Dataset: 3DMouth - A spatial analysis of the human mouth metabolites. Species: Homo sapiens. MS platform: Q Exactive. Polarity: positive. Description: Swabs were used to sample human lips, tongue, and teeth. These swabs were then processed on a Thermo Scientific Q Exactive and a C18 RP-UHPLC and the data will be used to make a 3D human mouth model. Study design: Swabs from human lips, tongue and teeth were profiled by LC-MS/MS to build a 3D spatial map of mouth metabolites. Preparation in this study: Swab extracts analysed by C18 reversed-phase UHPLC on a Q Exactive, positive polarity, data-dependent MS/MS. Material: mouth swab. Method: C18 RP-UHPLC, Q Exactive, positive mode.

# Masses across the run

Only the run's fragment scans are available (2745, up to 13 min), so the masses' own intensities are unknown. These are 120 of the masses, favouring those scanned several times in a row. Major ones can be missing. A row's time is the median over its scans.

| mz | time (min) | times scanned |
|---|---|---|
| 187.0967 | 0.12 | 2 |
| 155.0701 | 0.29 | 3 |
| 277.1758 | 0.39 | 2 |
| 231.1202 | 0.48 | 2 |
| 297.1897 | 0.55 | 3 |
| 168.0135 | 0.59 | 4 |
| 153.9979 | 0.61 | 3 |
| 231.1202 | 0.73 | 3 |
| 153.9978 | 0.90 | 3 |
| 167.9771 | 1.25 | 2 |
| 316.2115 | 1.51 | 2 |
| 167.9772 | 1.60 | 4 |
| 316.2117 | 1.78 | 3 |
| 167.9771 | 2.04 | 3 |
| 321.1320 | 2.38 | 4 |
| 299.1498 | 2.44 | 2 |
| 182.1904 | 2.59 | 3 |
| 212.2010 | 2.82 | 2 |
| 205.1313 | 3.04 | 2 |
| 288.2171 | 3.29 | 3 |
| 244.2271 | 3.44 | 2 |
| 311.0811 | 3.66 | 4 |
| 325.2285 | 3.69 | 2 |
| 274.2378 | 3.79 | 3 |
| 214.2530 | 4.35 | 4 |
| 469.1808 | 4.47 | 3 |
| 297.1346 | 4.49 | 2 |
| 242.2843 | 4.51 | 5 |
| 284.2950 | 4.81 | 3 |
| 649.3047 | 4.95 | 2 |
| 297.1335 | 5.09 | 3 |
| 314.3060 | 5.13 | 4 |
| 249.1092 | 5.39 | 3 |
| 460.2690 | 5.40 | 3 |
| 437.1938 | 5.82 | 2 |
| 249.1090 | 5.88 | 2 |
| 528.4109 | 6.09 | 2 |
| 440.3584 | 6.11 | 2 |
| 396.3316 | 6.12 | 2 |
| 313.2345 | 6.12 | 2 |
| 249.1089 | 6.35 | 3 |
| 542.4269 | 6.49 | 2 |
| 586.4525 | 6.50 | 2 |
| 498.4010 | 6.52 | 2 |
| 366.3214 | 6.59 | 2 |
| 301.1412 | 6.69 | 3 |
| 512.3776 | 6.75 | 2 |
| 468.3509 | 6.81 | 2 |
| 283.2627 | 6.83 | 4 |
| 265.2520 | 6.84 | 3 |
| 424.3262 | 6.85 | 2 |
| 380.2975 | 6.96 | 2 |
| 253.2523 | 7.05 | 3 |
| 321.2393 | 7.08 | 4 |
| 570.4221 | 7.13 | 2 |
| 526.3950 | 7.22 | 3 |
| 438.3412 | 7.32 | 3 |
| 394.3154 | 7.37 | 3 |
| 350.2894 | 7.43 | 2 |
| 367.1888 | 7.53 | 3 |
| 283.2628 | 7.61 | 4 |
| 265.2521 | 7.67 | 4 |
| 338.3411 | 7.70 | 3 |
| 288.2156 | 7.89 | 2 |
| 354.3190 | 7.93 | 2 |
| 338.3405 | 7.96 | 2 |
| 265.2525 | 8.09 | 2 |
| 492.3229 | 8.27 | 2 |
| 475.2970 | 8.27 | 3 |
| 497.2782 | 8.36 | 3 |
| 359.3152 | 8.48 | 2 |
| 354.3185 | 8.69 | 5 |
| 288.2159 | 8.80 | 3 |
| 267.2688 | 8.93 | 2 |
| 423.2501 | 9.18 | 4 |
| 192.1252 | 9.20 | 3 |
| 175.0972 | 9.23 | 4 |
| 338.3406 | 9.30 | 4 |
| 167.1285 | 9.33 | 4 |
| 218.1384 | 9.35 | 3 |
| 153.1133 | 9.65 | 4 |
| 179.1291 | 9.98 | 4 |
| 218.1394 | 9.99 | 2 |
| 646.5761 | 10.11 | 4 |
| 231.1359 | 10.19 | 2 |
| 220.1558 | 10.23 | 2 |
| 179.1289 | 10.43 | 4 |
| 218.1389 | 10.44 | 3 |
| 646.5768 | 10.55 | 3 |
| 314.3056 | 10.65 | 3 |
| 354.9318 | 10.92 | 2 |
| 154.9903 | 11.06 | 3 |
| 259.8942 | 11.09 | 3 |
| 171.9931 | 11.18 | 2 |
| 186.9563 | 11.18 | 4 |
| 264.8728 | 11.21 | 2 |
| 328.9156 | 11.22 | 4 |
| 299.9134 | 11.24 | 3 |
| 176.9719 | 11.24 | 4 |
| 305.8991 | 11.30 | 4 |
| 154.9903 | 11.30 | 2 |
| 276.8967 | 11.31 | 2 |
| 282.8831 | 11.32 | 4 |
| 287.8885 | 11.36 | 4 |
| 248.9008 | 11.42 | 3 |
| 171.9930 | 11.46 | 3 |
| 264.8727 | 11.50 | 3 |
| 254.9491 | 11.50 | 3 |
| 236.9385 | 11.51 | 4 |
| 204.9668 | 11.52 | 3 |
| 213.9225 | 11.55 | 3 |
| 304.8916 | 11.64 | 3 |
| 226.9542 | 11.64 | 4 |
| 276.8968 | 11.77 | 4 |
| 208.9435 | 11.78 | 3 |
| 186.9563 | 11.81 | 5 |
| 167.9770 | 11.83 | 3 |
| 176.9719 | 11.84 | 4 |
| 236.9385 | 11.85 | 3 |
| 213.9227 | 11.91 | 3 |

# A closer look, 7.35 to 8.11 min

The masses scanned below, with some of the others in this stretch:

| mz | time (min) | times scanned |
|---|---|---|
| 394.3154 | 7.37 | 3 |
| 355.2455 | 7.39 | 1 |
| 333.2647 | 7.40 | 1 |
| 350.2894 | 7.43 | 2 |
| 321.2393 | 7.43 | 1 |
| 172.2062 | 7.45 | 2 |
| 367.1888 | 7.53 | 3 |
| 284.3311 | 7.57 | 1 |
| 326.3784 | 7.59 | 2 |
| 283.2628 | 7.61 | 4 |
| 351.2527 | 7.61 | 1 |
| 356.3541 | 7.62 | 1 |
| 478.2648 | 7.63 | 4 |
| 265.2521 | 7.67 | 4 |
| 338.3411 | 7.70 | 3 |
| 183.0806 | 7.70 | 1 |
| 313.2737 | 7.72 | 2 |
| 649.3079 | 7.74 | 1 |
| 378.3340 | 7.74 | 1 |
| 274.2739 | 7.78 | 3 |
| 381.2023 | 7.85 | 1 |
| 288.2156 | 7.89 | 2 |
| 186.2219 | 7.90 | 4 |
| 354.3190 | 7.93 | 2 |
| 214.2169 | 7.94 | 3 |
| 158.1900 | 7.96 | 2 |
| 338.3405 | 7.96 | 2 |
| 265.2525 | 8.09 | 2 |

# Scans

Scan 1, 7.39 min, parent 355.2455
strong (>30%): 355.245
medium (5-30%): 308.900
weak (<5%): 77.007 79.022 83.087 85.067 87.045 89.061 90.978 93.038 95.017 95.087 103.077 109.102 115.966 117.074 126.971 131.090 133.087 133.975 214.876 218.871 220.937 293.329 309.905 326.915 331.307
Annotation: The ion is C18H36NaO5+. This ion alone may not settle the call.

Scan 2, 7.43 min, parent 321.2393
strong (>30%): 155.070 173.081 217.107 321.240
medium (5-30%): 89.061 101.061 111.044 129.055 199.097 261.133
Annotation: Ion formula probably C18H34NaO3+. This scan alone may not settle the call. Much of the strong signal is not assigned to this ion.

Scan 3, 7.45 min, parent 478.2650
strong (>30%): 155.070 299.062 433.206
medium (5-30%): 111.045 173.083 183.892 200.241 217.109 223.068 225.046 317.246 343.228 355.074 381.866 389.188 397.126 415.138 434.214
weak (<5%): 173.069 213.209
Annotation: Losses from the precursor: C2H7N to 433.206. By mass alone: 111.045 C6H7O2+. No formula scored well. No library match.

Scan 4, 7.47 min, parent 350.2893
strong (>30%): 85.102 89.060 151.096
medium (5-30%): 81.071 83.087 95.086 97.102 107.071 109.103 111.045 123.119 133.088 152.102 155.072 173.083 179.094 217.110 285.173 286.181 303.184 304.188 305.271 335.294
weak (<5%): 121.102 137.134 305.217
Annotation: Likely formula C18H36O5 ([M+NH4]+, ion C18H40NO5+). This scan alone may not settle the call. (p = 0.79).
Candidates for C18H36O5 [M+NH4]+, with the chance of each: CCCCCCCCCCCOCCOCCOCCOC=O (in silico) (0.11) | not listed (0.89)

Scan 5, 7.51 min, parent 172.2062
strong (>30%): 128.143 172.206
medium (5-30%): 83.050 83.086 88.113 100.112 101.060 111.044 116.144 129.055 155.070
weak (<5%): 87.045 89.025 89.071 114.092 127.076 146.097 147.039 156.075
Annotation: Losses from the precursor: C4H8 to 116.144. Ion formula probably C11H26N+. This spectrum alone may not be enough to confirm it.

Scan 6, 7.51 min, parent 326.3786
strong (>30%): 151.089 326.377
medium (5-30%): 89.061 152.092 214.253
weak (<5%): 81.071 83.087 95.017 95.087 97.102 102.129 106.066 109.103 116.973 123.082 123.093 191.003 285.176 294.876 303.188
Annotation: By mass alone: 123.093 C7H11N2+, 102.129 C6H16N+, 97.102 C7H13+, 89.061 C4H9O2+, 81.071 C6H9+. No formula scored well. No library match.

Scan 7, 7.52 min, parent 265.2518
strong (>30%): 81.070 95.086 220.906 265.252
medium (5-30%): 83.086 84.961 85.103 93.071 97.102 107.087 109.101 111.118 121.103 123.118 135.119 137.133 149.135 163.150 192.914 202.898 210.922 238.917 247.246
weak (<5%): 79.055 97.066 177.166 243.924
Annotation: Ion formula probably C18H33O+. This scan alone may not settle the call.

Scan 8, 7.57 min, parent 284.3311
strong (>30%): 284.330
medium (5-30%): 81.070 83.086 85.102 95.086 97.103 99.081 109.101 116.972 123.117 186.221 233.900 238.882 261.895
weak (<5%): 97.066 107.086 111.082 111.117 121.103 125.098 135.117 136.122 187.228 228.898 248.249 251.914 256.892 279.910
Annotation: By mass alone: 85.102 C6H13+, 83.086 C6H11+, 81.070 C6H9+. No formula scored well. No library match.

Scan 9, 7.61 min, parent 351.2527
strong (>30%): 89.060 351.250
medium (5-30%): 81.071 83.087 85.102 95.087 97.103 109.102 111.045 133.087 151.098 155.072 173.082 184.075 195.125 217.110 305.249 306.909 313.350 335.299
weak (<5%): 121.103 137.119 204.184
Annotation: Losses from the precursor: CH2O2 to 305.249. Likely formula C19H36O4 ([M+Na]+, ion C19H36NaO4+). This scan alone may not settle the call. (p = 0.71)

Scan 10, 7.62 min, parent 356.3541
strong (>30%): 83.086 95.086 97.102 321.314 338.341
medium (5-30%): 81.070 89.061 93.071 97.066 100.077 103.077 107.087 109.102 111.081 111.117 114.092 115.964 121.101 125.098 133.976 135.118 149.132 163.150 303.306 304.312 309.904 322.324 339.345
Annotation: Fragment formulas: 338.341 C22H44NO+, 97.102 C7H13+, 95.086 C7H11+, 83.086 C6H11+. Likely formula C22H45NO2 ([M+H]+, ion C22H46NO2+). (p = 0.87) Likely class: Fatty Acyls.

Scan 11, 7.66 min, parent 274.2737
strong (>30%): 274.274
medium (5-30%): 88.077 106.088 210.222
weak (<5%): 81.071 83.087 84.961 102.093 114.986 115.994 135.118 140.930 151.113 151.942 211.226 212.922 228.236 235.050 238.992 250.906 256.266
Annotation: The ion is C16H36NO2+. This scan alone may not settle the call. (p = 0.92)

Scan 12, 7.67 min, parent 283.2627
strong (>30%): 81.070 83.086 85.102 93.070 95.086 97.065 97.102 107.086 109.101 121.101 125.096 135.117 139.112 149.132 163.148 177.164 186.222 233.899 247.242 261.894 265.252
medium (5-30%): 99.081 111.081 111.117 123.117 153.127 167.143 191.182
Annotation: Losses from the precursor: H2O to 265.252, 2 H2O to 247.242. The ion is C18H35O2+. This scan alone may not settle the call. (p = 0.96)

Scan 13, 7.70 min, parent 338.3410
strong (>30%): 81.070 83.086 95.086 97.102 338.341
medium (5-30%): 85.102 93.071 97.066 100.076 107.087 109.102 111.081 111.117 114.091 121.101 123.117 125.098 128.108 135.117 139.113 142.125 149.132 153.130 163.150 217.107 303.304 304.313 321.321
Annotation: Elutes with scan 10, and the two masses fit one molecule, C22H45NO2, as [M+H]+ there and [M+H-H2O]+ here. The ion is then C22H44NO+.

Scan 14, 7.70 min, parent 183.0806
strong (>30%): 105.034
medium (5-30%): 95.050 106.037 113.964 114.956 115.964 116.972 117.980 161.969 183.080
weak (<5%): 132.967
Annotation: Losses from the precursor: C6H6 to 105.034. Assigned product ions: 105.034 C7H5O+, 95.050 C6H7O+. Likely Benzophenone, O=C(c1ccccc1)c1ccccc1 (C13H10O, [M+H]+). (p = 0.78). Likely class: Benzene and substituted derivatives.
Candidates for C13H10O [M+H]+, with the chance of each: Benzophenone, O=C(c1ccccc1)c1ccccc1 (0.78) | not listed (0.22)

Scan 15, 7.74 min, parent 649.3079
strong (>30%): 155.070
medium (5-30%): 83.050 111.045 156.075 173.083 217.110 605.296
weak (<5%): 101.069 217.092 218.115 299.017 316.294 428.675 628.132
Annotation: By mass alone: 111.045 C6H7O2+, 83.050 C5H7O+. No formula scored well. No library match.

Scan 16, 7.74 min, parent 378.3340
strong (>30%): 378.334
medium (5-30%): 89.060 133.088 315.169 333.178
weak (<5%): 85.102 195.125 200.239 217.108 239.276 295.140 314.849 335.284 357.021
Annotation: Ion formula probably C22H45NNaO2+. This ion alone may not settle the call. (p = 0.89)

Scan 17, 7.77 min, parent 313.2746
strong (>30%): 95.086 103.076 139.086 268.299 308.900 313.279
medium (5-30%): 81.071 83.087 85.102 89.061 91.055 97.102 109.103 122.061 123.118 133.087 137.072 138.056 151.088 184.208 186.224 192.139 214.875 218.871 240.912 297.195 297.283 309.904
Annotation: By mass alone: 109.103 C8H13+, 97.102 C7H13+, 95.086 C7H11+, 85.102 C6H13+, 83.087 C6H11+. No formula scored well. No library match.

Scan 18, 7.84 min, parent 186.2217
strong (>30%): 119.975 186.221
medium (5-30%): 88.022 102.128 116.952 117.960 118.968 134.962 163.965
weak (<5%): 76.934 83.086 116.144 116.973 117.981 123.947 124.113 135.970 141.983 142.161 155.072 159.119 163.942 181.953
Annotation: Ion formula probably C12H28N+. This scan alone may not settle the call.

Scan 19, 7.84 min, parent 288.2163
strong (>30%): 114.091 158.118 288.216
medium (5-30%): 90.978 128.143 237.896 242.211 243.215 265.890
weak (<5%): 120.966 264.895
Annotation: Losses from the precursor: CH2O2 to 242.211. Candidate ion formulas, none certain: C15H30NO4+, score 0.58. If right, neutral C15H29NO4, [M+H]+. If C15H30NO4+: fragments: 242.211 C14H28NO2+, 158.118 C8H16NO2+, 114.091 C6H12NO+. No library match.

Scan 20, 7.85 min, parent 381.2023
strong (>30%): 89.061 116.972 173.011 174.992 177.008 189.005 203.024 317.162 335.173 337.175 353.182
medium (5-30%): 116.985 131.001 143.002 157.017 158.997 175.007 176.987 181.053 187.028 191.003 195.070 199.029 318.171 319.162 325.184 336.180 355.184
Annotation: Losses from the precursor: CH3NO to 336.180. By mass alone: 89.061 C4H9O2+. Possible markers: 89.061 (polyethylene glycol unit). No formula scored well. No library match.

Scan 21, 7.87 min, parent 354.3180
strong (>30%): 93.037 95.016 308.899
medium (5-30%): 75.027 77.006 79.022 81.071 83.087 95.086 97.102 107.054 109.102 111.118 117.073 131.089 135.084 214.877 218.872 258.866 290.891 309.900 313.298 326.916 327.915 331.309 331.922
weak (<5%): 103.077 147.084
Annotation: By mass alone: 109.102 C8H13+, 97.102 C7H13+, 95.086 C7H11+, 83.087 C6H11+, 81.071 C6H9+. No formula scored well. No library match.

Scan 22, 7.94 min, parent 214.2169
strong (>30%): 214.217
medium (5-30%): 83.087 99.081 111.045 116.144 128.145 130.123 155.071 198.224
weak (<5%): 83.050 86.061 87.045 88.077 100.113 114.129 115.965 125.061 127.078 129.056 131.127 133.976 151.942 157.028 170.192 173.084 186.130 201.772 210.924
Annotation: Likely formula C13H27NO ([M+H]+, ion C13H28NO+). This scan alone may not settle the call. (p = 0.91)

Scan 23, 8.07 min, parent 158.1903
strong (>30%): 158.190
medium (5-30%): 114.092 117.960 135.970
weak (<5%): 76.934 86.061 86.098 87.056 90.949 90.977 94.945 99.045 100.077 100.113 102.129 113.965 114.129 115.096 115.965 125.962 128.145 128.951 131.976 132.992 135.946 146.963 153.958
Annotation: Likely inorganic or metal-containing ion. This scan alone may not settle the call. (p = 0.71)

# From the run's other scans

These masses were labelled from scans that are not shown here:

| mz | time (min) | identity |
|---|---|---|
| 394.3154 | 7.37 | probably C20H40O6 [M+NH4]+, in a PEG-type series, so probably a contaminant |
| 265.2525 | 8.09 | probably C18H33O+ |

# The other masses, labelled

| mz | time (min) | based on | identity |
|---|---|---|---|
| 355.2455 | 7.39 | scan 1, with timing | probably [M+Na]+ of the molecule that gives 350.2894 (C18H36O5), in a PEG-type series, so probably a contaminant |
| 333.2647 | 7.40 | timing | probably [M+H]+ of the molecule that gives 350.2894 (C18H36O5), in a PEG-type series, so probably a contaminant |
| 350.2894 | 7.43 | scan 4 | probably C18H36O5 [M+NH4]+, in a PEG-type series, so probably a contaminant |
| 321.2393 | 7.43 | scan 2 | tentatively C18H34NaO3+ (the spectrum may be mixed) |
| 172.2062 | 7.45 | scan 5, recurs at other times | tentatively C11H26N+ (perhaps background, or a peak's tail) |
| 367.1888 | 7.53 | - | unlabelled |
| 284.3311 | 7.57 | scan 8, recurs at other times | unlabelled (perhaps background, or a peak's tail) |
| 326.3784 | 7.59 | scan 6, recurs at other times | unlabelled (perhaps background, or a peak's tail) |
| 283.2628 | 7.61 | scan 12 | probably C18H35O2+ |
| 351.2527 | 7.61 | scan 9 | probably C19H36O4 [M+Na]+ |
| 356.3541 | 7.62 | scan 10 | probably C22H45NO2 [M+H]+ |
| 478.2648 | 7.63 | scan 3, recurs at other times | unlabelled (perhaps background, or a peak's tail) |
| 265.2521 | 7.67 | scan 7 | tentatively C18H33O+ |
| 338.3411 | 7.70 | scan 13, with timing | probably [M+H-H2O]+ of the molecule that gives 356.3541 (C22H45NO2) |
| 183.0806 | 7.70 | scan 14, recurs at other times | likely Benzophenone, C13H10O [M+H]+, usually a lab contaminant (perhaps background, or a peak's tail) |
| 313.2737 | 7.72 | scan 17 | unlabelled |
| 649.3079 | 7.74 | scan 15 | unlabelled |
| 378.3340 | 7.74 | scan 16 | tentatively C22H45NNaO2+ |
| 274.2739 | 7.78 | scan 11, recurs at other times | probably C16H36NO2+ (perhaps background, or a peak's tail) |
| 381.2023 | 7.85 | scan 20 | unlabelled |
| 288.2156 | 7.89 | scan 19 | unlabelled |
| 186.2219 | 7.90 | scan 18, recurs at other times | tentatively C12H28N+ (perhaps background, or a peak's tail) |
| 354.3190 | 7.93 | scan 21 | unlabelled |
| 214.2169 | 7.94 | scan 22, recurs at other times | probably C13H27NO [M+H]+ (perhaps background, or a peak's tail) |
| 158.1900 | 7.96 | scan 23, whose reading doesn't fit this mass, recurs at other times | unlabelled (perhaps background, or a peak's tail) |
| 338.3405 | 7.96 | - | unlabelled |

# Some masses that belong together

- At 7.43 min, 3 masses probably come from one molecule, C18H36O5, in a PEG-type series, so probably a contaminant: 350.2894 [M+NH4]+, 333.2647 [M+H]+ and 355.2455 [M+Na]+.
- At 7.62 min, 2 masses probably come from one molecule, C22H45NO2: 356.3541 [M+H]+ and 338.3411 [M+H-H2O]+.